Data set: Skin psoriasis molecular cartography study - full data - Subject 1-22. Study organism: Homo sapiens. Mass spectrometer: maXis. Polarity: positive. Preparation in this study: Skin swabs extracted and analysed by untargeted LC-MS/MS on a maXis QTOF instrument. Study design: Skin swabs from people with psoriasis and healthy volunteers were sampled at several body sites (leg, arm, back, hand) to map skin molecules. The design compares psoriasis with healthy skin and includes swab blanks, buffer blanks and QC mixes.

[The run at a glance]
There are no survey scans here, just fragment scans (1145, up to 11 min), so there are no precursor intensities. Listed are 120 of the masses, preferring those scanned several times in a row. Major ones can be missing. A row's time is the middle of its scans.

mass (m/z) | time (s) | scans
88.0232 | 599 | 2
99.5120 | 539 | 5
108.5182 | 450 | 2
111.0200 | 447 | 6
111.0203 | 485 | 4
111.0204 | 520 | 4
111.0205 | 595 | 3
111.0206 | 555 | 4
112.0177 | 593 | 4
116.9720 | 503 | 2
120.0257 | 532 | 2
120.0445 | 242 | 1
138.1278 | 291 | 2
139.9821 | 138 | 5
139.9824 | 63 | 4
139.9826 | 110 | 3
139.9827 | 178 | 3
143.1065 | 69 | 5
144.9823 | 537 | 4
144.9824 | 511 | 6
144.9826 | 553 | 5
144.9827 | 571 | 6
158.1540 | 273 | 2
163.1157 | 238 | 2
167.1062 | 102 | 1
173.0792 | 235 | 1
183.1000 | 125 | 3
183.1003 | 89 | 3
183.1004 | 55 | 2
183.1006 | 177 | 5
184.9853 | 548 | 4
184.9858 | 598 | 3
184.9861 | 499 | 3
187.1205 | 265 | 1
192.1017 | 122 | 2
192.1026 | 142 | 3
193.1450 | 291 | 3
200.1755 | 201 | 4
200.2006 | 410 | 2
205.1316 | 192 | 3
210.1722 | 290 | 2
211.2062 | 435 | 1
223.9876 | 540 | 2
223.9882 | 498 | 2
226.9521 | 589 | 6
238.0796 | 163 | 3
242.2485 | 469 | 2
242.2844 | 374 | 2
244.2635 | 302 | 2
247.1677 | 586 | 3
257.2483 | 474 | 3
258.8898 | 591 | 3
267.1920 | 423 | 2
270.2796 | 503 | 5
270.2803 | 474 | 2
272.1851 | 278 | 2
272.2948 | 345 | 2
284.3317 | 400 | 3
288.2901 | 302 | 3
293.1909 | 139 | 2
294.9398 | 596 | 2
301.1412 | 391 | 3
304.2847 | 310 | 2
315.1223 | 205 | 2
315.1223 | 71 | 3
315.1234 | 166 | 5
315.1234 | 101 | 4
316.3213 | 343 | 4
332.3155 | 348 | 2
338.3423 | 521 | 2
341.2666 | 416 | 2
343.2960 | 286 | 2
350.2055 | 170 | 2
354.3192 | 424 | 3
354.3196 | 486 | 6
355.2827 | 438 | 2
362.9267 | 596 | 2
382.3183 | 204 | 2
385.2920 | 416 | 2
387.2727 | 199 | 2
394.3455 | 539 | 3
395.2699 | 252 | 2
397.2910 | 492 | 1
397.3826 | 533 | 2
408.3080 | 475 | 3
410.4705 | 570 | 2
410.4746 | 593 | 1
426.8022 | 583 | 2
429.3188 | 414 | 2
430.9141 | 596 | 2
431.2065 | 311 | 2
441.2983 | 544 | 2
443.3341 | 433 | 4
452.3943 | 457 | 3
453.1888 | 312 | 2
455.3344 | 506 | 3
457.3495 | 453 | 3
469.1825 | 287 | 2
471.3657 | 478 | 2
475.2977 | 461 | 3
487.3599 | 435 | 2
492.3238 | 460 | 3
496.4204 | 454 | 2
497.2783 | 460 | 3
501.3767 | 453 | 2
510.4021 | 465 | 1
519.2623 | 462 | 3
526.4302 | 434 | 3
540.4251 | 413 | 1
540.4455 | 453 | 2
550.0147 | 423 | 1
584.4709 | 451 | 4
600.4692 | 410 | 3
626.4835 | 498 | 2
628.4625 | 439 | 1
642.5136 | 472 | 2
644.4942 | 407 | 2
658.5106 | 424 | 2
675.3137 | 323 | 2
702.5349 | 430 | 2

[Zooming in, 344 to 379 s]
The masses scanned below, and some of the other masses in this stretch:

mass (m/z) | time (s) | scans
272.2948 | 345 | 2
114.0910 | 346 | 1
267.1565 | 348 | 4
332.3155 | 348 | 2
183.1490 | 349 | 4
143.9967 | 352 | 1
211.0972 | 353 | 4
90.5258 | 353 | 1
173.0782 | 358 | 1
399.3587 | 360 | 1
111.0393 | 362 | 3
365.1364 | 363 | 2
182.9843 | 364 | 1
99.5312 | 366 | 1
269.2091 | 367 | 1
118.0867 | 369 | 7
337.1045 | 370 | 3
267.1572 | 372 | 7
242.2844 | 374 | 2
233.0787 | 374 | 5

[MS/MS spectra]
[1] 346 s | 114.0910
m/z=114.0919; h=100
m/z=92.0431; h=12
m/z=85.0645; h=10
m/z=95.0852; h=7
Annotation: Composition C6H12NO+; not identified further.

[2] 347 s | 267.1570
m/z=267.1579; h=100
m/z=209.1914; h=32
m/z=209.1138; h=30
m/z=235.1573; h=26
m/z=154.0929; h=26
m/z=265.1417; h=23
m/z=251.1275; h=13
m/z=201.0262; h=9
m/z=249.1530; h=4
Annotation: Best ion formula, uncertain: C15H23O4+. A better scan would help confirm this.

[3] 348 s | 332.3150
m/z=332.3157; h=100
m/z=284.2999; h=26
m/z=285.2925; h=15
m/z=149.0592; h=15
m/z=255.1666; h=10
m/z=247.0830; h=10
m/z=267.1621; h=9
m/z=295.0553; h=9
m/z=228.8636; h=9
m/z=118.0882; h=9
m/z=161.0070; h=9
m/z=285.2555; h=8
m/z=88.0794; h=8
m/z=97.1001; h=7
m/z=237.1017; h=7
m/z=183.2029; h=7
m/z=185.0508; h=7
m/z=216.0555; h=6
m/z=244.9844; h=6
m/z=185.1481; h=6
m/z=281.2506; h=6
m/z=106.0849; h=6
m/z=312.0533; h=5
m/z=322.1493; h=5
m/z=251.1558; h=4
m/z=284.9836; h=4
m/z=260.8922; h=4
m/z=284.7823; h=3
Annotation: Low-mass fragments fit 106.0849 C4H12NO2+, 97.1001 C7H13+. No confident formula. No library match.

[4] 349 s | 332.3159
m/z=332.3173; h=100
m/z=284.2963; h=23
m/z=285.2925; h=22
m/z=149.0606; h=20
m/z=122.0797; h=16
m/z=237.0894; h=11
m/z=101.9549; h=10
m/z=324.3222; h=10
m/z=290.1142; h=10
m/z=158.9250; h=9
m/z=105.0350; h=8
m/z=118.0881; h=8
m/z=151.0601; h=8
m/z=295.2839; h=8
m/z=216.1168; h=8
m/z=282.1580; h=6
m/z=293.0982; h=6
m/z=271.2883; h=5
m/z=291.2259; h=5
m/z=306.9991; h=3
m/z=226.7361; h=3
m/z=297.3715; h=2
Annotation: Best ion formula, uncertain: C19H42NO3+. This spectrum alone may not be enough to confirm it.

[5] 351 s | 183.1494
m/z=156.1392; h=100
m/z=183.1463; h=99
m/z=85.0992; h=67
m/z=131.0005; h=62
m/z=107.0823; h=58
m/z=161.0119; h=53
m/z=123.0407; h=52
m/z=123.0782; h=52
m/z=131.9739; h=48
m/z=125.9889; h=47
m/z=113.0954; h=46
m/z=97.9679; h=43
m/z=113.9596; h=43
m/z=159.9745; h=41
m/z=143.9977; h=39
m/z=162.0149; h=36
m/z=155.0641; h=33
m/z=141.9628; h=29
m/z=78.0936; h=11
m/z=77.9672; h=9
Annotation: Precursor loses HCN to 156.1392. Low-mass fragments fit 156.1392 C9H18NO+. No confident formula. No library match.

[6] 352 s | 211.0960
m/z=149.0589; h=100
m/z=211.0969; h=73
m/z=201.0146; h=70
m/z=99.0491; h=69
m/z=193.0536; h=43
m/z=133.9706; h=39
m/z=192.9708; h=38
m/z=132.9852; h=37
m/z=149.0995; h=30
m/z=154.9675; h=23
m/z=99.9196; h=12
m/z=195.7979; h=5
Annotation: Best ion formula, uncertain: C11H15O4+. This ion alone may not settle the call. Some main peaks are unassigned, so the spectrum may be mixed.

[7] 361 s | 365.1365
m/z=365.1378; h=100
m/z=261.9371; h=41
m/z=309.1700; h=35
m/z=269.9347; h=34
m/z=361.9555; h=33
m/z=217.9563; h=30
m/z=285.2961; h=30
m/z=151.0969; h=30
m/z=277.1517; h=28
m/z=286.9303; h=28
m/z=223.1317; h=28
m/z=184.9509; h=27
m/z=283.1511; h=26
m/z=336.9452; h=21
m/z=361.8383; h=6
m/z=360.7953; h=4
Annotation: Best ion formula, uncertain: C20H22NaO5+. A better scan would help confirm this. Some main peaks are unassigned, so the spectrum may be mixed.

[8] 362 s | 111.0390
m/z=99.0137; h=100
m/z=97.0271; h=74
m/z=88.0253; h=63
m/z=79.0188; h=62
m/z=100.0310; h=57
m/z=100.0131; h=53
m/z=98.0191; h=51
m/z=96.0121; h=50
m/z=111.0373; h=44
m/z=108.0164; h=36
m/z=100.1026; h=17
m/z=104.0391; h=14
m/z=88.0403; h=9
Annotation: No confident formula. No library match.

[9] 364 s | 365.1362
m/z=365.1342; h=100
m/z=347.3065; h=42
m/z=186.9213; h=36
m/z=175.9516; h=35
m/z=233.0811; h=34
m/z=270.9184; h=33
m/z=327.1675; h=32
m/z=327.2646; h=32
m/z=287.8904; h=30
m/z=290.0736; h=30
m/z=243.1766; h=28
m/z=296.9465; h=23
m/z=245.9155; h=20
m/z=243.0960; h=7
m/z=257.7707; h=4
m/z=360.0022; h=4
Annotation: Best ion formula, uncertain: C20H22NaO5+. A better scan would help confirm this. Some main peaks are unassigned, so the spectrum may be mixed.

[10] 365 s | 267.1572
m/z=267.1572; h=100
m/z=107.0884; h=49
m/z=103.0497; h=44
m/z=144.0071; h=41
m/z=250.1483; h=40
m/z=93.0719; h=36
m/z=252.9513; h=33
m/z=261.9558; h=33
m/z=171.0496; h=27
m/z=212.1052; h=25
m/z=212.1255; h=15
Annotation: Best ion formula, uncertain: C15H23O4+. A better scan would help confirm this. Some main peaks are unassigned, so the spectrum may be mixed.

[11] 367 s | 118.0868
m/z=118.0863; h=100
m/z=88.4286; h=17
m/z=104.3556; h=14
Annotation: Best ion formula, uncertain: C5H12NO2+. A better scan would help confirm this.

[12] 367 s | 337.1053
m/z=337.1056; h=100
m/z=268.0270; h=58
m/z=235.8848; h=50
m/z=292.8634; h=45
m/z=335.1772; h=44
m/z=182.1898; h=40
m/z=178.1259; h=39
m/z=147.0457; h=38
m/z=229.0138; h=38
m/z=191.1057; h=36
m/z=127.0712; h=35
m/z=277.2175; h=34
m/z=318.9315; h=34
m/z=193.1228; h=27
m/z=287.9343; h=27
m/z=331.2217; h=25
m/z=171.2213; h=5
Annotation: Best ion formula, uncertain: C18H18NaO5+. This ion alone may not settle the call. Some main peaks are unassigned, so the spectrum may be mixed.

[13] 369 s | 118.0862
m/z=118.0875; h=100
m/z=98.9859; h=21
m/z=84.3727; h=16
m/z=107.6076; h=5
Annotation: Best ion formula, uncertain: C5H12NO2+. A better scan would help confirm this.

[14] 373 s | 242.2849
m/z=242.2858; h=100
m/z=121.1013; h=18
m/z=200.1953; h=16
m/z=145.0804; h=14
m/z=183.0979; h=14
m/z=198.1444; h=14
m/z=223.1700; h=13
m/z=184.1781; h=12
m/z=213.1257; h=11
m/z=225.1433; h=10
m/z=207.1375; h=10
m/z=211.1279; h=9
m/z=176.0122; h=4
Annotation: Composition C16H36N+; not identified further. A better scan would help confirm this.

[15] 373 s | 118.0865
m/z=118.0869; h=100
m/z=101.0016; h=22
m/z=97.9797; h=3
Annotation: Best ion formula, uncertain: C5H12NO2+. A better scan would help confirm this.

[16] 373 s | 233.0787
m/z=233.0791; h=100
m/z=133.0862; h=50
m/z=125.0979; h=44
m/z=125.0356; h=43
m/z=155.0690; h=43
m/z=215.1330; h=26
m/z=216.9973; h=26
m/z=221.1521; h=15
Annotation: Best ion formula, uncertain: C11H14NaO4+.

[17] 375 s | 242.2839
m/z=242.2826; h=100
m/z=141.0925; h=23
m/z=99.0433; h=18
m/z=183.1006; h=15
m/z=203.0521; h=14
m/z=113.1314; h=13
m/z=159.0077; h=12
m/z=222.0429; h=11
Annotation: Composition C16H36N+; not identified further.

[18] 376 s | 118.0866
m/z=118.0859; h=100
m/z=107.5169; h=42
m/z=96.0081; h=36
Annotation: Best ion formula, uncertain: C5H12NO2+. A better scan would help confirm this.

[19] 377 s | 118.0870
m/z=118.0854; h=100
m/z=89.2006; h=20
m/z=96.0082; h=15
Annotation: Best ion formula, uncertain: C5H12NO2+. A better scan would help confirm this.

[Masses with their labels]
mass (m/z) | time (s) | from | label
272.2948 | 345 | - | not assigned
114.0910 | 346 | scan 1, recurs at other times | probably C6H12NO+ (perhaps background, or a peak's tail)
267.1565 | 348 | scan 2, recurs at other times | tentatively C15H23O4+ (perhaps background, or a peak's tail)
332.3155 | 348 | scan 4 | tentatively C19H42NO3+
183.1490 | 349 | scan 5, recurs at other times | not assigned (perhaps background, or a peak's tail)
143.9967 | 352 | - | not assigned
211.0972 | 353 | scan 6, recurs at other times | tentatively C11H15O4+ (the spectrum may be mixed) (perhaps background, or a peak's tail)
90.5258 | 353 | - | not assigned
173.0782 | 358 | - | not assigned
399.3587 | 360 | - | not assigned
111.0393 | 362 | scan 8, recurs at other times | not assigned (perhaps background, or a peak's tail)
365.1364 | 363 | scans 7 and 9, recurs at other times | tentatively C20H22NaO5+ (the spectrum may be mixed) (perhaps background, or a peak's tail)
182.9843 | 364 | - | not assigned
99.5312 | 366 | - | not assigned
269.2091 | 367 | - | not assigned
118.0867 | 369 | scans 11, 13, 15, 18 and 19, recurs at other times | tentatively C5H12NO2+ (perhaps background, or a peak's tail)
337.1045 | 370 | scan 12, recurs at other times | tentatively C18H18NaO5+ (the spectrum may be mixed) (perhaps background, or a peak's tail)
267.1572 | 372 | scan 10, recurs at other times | tentatively C15H23O4+ (the spectrum may be mixed) (perhaps background, or a peak's tail)
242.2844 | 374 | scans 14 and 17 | probably C16H36N+
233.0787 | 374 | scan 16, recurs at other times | tentatively C11H14NaO4+ (perhaps background, or a peak's tail)